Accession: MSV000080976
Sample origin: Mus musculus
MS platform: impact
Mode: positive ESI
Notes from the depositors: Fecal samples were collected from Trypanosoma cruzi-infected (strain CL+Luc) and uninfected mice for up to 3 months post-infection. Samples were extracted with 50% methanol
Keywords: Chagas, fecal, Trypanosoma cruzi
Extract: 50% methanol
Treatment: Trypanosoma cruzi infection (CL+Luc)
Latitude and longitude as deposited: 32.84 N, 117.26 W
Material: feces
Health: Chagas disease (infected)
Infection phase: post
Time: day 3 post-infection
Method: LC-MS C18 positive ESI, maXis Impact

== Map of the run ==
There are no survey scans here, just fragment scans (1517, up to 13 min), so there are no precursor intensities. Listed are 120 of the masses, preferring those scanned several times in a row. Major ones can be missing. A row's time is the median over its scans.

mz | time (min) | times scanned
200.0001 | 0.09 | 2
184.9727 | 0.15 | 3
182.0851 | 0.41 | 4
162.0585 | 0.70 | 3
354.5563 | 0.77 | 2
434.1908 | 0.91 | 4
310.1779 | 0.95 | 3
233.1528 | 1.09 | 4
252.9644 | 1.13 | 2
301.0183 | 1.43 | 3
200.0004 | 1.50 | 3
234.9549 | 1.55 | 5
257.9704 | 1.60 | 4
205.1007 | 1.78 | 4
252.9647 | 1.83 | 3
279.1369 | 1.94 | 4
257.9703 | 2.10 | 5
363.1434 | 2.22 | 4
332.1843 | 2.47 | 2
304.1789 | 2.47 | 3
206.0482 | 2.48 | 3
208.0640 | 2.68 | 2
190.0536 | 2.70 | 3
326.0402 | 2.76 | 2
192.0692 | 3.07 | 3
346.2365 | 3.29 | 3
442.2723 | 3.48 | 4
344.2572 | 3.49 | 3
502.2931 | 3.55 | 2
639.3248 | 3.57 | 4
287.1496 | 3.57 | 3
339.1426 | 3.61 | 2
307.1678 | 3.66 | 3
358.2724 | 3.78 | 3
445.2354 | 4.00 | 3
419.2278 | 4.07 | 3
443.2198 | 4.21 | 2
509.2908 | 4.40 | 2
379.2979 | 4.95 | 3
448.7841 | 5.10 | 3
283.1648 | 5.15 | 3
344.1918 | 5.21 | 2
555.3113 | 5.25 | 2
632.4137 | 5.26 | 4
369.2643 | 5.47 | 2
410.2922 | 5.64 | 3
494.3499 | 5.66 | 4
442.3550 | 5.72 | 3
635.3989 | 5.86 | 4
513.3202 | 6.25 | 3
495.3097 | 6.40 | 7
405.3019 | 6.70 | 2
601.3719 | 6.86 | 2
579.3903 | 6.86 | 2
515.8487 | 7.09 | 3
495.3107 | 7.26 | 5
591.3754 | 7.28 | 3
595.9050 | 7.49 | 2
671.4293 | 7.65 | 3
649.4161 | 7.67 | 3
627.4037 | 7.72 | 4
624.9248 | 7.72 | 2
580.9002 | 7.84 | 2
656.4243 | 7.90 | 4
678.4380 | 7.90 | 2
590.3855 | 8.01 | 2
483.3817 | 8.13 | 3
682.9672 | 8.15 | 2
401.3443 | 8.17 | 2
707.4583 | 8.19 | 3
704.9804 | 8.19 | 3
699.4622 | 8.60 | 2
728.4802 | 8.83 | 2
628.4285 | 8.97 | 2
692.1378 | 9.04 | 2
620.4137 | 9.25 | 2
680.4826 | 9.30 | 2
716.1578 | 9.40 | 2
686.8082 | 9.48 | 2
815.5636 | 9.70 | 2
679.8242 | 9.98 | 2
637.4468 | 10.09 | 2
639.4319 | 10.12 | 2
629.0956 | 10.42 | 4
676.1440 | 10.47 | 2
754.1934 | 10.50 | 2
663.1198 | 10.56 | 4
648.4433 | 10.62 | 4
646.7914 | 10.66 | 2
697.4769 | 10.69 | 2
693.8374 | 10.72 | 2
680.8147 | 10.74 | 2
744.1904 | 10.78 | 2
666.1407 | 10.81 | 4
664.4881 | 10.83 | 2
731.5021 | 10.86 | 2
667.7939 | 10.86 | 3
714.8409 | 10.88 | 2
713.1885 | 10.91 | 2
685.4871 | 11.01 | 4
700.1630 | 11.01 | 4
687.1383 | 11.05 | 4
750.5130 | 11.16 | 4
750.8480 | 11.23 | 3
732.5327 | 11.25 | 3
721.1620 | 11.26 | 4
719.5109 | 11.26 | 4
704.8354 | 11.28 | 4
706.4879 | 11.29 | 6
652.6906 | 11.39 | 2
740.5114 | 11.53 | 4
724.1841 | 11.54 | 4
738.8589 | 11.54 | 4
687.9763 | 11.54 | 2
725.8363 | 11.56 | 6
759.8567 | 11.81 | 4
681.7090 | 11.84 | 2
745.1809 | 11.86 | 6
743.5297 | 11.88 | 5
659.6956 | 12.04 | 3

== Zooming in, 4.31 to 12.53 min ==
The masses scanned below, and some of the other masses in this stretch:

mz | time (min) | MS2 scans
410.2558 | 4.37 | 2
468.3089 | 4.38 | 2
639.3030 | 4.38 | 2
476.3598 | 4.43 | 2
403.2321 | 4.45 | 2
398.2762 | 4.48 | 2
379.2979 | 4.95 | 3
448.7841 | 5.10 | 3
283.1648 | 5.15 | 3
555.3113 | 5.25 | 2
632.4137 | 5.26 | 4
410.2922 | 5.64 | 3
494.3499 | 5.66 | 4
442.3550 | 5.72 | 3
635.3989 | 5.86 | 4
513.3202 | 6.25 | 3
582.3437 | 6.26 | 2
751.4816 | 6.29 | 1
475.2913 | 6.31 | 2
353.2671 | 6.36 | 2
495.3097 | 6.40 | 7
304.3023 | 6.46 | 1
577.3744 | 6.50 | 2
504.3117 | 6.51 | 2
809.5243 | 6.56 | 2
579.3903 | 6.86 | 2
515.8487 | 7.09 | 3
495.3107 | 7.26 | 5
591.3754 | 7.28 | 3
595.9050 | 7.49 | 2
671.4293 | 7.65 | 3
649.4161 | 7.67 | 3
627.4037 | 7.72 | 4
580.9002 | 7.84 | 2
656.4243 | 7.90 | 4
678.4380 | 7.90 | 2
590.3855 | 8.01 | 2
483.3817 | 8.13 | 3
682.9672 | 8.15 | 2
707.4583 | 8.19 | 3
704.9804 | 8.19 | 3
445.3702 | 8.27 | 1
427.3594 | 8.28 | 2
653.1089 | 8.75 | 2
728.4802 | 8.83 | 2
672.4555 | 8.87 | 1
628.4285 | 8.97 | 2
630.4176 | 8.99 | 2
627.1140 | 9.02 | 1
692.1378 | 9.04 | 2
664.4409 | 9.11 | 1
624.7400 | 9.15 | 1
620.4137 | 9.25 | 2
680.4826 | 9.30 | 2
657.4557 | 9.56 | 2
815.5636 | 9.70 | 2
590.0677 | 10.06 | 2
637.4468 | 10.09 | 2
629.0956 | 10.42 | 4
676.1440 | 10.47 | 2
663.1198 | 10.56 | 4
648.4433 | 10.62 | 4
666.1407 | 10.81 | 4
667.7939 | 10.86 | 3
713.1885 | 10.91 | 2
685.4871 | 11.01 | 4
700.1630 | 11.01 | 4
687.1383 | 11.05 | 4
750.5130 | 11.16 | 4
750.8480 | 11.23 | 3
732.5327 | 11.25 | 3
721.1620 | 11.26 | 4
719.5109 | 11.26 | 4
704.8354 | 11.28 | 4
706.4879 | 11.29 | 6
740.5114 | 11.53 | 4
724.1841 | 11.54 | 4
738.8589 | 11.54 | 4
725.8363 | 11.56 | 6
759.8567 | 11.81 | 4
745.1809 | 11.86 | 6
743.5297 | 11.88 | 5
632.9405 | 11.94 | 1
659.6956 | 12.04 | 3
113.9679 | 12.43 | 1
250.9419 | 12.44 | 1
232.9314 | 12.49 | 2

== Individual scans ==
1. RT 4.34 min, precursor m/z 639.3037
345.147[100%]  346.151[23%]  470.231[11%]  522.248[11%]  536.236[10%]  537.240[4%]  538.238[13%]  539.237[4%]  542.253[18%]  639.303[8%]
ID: Ion C33H43N4O9+, likely [M+H]+ of C33H42N4O9; structure open. Likely class: Tetrapyrroles and derivatives. This scan alone may not settle the call.
Fragment ions: 542.253 C28H36N3O8+ | 539.237 C31H31N4O5+ | 538.238 C32H32N3O5+ | 536.236 C30H34NO8+ | 470.231 C25H32N3O6+ | 345.147 C18H21N2O5+

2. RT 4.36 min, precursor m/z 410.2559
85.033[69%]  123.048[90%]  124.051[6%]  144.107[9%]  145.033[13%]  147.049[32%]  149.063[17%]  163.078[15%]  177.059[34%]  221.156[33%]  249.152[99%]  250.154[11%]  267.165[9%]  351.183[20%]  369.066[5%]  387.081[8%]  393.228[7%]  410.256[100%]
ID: Tentative composition C22H36NO6+.

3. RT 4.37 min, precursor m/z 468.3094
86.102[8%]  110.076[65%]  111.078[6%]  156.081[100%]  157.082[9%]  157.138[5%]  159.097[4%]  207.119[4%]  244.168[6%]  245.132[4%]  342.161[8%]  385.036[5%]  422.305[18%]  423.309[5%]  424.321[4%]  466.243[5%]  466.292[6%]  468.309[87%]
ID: Ion C24H42N3O6+, likely [M+H]+ of C24H41N3O6; structure open. This scan alone may not settle the call.
Fragment ions: 468.309 precursor | 424.321 C23H42N3O4+ | 422.305 C23H40N3O4+ | 245.132 C14H17N2O2+ | 244.168 C11H22N3O3+ | 207.119 C16H15+ | 156.081 C11H10N+

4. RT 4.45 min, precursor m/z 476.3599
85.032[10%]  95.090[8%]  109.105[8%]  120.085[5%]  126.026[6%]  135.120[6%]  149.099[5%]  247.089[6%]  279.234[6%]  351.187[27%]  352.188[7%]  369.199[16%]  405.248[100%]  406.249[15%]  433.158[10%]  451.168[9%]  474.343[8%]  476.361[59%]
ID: Tentative composition C25H50NO7+. Some main peaks are unassigned, so the spectrum may be mixed.

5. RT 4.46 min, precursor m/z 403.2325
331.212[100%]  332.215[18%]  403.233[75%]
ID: Ion C18H36NaO8+, likely [M+Na]+ of C18H36O8; structure open.

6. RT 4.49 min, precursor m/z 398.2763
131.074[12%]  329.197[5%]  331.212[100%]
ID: Elutes with scan 5, and the two masses fit one molecule, C18H36O8, as [M+Na]+ there and [M+NH4]+ here. The ion is then C18H40NO8+.
Fragment ions: 331.212 C17H31O6+

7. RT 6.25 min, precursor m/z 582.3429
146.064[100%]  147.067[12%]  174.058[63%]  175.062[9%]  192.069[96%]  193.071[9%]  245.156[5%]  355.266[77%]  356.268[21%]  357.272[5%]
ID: The ion is C34H48NO7+. This scan alone may not settle the call. Some main peaks are unassigned, so the spectrum may be mixed.

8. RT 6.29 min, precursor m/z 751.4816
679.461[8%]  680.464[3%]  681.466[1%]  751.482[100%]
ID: Tentative composition C36H72NaO14+. Another ion of the same compound would help confirm this.

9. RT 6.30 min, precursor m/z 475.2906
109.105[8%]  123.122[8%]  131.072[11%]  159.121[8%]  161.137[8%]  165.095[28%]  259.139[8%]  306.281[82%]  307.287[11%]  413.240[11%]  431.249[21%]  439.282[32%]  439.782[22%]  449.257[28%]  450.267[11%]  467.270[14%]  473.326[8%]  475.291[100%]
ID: Unknown.

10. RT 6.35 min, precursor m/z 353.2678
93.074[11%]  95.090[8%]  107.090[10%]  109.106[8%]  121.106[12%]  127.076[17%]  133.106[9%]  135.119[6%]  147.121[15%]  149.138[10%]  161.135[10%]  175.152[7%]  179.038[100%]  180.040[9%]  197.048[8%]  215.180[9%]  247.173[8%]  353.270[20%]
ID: Tentative composition C21H37O4+. This scan alone may not settle the call. Some main peaks are unassigned, so the spectrum may be mixed.

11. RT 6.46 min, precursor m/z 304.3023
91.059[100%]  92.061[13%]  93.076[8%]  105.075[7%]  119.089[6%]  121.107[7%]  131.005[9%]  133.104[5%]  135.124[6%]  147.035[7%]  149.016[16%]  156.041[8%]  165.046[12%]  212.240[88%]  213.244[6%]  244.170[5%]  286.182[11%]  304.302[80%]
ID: The ion is C21H38N+. This scan alone may not settle the call.

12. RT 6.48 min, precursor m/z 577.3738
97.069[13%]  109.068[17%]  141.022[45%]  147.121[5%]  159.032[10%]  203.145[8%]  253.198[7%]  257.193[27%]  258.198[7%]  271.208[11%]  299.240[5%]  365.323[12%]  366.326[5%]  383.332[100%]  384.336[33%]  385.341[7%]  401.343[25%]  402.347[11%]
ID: Ion C33H53O8+, likely [M+H]+ of C33H52O8; structure open.
Fragment ions: 401.343 C27H45O2+ | 383.332 C27H43O+ | 365.323 C27H41+ | 299.240 C21H31O+ | 271.208 C19H27O+ | 257.193 C18H25O+ | 253.198 C19H25+ | 203.145 C14H19O+

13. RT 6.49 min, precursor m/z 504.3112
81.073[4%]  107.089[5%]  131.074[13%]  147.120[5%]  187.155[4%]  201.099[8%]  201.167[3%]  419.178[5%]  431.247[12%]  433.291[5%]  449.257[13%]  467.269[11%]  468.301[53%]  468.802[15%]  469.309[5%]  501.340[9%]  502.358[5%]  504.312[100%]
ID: No confident match or formula.

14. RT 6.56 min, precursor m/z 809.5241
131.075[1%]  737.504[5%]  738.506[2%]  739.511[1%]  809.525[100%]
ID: Tentative composition C39H78NaO15+. Another ion of the same compound would help confirm this.

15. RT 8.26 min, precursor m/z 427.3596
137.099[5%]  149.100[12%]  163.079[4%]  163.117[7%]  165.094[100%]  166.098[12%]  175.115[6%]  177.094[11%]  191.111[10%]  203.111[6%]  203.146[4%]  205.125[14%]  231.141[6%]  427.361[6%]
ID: Tentative composition C29H47O2+. This scan alone may not settle the call. Some main peaks are unassigned, so the spectrum may be mixed.

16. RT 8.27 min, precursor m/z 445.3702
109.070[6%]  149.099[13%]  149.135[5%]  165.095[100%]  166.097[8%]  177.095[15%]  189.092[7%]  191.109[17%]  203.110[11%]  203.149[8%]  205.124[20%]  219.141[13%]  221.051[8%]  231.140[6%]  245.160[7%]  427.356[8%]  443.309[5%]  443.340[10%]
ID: The ion is C29H49O3+. This scan alone may not settle the call. Some main peaks are unassigned, so the spectrum may be mixed.

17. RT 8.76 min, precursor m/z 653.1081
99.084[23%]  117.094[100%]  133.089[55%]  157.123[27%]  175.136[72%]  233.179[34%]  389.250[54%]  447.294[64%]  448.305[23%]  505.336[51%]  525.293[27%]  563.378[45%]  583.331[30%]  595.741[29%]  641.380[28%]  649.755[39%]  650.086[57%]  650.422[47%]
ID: No annotation.

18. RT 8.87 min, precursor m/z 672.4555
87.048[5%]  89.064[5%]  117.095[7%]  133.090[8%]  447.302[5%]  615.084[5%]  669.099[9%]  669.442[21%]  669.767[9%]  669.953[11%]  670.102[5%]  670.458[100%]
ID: Tentative composition C32H66NO13+. This spectrum alone may not be enough to confirm it. Some main peaks are unassigned, so the spectrum may be mixed.

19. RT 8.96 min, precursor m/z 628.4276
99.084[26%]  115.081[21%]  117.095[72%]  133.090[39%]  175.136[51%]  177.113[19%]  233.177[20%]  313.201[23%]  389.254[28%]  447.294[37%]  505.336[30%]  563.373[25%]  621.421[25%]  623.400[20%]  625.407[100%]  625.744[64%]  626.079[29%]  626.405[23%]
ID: Likely siloxane background ion. This scan alone may not settle the call.

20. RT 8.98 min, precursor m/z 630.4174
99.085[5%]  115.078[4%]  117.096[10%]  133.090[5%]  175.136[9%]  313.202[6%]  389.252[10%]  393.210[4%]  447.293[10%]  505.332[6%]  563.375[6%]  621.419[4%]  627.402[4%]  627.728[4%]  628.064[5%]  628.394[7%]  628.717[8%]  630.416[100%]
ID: Likely siloxane background ion. This scan alone may not settle the call.

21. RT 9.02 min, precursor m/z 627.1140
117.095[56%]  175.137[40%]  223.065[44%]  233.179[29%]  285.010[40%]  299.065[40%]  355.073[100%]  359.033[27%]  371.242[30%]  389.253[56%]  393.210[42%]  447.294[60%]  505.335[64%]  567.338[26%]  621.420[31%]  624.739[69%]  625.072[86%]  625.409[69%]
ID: Likely siloxane background ion.

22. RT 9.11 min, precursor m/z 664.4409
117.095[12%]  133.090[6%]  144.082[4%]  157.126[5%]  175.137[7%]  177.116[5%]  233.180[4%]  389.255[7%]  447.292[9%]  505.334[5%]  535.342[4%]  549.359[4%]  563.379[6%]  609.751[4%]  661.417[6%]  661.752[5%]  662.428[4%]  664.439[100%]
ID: No annotation.

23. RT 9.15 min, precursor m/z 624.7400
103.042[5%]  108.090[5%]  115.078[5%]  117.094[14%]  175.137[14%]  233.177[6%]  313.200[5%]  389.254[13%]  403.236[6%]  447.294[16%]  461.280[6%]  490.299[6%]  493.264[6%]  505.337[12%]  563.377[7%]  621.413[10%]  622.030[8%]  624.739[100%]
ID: Unknown.

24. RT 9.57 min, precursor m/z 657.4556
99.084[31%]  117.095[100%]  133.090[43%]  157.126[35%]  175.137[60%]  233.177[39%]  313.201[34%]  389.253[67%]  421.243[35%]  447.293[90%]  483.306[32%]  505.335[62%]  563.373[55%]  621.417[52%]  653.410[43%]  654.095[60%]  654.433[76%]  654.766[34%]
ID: Tentative composition C34H66NaO10+. This spectrum alone may not be enough to confirm it. Some main peaks are unassigned, so the spectrum may be mixed.

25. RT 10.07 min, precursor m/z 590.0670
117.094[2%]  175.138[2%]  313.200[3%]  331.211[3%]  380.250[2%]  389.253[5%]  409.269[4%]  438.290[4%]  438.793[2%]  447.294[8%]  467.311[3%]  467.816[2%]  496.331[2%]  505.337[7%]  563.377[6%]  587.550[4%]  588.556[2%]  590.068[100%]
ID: Likely inorganic or metal-containing ion. This scan alone may not settle the call.

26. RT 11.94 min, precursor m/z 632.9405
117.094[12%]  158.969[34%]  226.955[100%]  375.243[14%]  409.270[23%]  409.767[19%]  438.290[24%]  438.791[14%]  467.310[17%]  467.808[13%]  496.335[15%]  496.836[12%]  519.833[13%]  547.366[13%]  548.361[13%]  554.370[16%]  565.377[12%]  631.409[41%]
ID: Likely inorganic or metal-containing ion. This scan alone may not settle the call.

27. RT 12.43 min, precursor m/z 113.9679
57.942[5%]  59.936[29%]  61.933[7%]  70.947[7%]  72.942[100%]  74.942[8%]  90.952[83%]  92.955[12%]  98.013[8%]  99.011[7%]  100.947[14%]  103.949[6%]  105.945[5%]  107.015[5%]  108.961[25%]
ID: Likely inorganic or metal-containing ion.

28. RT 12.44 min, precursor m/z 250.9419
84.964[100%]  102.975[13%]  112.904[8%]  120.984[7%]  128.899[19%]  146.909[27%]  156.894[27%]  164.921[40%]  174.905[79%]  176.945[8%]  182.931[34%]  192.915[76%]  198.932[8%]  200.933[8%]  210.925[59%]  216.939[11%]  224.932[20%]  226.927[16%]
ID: Likely inorganic or metal-containing ion.

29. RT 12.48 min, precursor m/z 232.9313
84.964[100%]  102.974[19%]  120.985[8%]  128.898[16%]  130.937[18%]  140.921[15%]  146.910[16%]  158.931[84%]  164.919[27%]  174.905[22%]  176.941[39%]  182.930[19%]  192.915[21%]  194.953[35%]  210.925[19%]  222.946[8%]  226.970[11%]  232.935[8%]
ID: Likely inorganic or metal-containing ion.

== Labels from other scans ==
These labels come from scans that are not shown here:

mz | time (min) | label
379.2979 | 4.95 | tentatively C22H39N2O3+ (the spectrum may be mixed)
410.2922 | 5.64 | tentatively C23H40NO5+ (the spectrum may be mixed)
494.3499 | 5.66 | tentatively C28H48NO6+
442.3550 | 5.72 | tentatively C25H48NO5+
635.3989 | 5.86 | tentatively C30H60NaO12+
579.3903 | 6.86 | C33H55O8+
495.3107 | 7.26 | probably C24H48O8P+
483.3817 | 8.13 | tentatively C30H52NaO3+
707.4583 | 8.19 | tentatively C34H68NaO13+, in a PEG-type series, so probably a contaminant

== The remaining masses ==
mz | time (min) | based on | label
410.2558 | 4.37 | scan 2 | tentatively C22H36NO6+
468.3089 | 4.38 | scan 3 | probably C24H41N3O6 [M+H]+
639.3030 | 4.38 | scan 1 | probably C33H42N4O9 [M+H]+
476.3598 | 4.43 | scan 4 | tentatively C25H50NO7+ (the spectrum may be mixed)
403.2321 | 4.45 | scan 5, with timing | probably [M+Na]+ of the molecule that gives 398.2762 (C18H36O8)
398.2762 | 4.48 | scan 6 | probably C18H36O8 [M+NH4]+
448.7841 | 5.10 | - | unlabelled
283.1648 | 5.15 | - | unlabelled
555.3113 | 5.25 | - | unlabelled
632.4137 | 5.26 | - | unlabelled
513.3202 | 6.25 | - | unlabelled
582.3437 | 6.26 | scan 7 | probably C34H48NO7+ (the spectrum may be mixed)
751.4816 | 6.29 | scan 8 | tentatively C36H72NaO14+
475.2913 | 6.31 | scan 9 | unlabelled
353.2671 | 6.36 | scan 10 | tentatively C21H37O4+ (the spectrum may be mixed)
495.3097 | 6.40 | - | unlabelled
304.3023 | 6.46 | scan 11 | probably C21H38N+
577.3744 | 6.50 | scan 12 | probably C33H52O8 [M+H]+
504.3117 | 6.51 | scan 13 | unlabelled
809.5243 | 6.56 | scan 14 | tentatively C39H78NaO15+
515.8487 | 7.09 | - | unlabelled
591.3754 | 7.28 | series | likely an ethoxylated polymer, one of a series 44.026 Da apart in neutral mass
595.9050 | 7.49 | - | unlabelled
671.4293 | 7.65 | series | likely an ethoxylated polymer, one of a series 44.026 Da apart in neutral mass
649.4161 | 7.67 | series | likely an ethoxylated polymer, one of a series 44.026 Da apart in neutral mass
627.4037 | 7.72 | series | likely an ethoxylated polymer, one of a series 44.026 Da apart in neutral mass
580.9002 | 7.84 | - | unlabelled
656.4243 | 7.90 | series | likely an ethoxylated polymer, one of a series 44.026 Da apart in neutral mass
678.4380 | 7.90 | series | likely an ethoxylated polymer, one of a series 44.026 Da apart in neutral mass
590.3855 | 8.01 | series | likely an ethoxylated polymer, one of a series 44.026 Da apart in neutral mass
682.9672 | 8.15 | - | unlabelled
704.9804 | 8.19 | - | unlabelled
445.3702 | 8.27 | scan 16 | probably C29H49O3+ (the spectrum may be mixed)
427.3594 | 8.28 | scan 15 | tentatively C29H47O2+ (the spectrum may be mixed)
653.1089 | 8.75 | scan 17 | unlabelled
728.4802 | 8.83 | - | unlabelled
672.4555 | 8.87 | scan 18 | tentatively C32H66NO13+ (the spectrum may be mixed)
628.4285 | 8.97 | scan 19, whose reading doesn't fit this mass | unlabelled
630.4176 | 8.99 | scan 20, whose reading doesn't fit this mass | unlabelled
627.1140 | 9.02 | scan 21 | probably a siloxane background ion
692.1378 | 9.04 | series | likely an ethoxylated polymer, one of a series 44.026 Da apart in neutral mass
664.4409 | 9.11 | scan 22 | unlabelled
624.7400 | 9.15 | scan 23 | unlabelled
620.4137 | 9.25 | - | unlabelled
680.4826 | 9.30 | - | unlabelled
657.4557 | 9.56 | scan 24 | tentatively C34H66NaO10+ (the spectrum may be mixed), in a PEG-type series, so probably a contaminant
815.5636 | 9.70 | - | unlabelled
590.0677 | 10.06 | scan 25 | probably an inorganic or metal-containing ion
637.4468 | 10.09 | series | likely an ethoxylated polymer, one of a series 44.026 Da apart in neutral mass
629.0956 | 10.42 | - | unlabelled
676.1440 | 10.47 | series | likely an ethoxylated polymer, one of a series 44.026 Da apart in neutral mass
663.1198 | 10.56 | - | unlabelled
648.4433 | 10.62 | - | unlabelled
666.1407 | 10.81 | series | likely an ethoxylated polymer, one of a series 44.026 Da apart in neutral mass
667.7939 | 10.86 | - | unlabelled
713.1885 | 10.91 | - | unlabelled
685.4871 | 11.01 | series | likely an ethoxylated polymer, one of a series 44.026 Da apart in neutral mass
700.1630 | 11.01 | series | likely an ethoxylated polymer, one of a series 44.026 Da apart in neutral mass
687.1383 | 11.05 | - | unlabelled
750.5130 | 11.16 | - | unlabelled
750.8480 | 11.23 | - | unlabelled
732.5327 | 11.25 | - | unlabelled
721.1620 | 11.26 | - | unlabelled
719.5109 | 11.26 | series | likely an ethoxylated polymer, one of a series 44.026 Da apart in neutral mass
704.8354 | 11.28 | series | likely an ethoxylated polymer, one of a series 44.026 Da apart in neutral mass
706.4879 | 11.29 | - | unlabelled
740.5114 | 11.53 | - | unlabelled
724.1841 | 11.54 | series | likely an ethoxylated polymer, one of a series 44.026 Da apart in neutral mass
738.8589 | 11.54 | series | likely an ethoxylated polymer, one of a series 44.026 Da apart in neutral mass
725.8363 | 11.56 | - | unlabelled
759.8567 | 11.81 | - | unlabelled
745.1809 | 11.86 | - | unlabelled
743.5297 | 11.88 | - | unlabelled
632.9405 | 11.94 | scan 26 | probably an inorganic or metal-containing ion
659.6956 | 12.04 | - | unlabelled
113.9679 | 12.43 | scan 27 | probably an inorganic or metal-containing ion
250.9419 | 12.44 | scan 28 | probably an inorganic or metal-containing ion
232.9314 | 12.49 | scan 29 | probably an inorganic or metal-containing ion

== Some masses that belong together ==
- At 4.48 min, 2 masses probably come from one molecule, C18H36O8: 398.2762 [M+NH4]+ and 403.2321 [M+Na]+.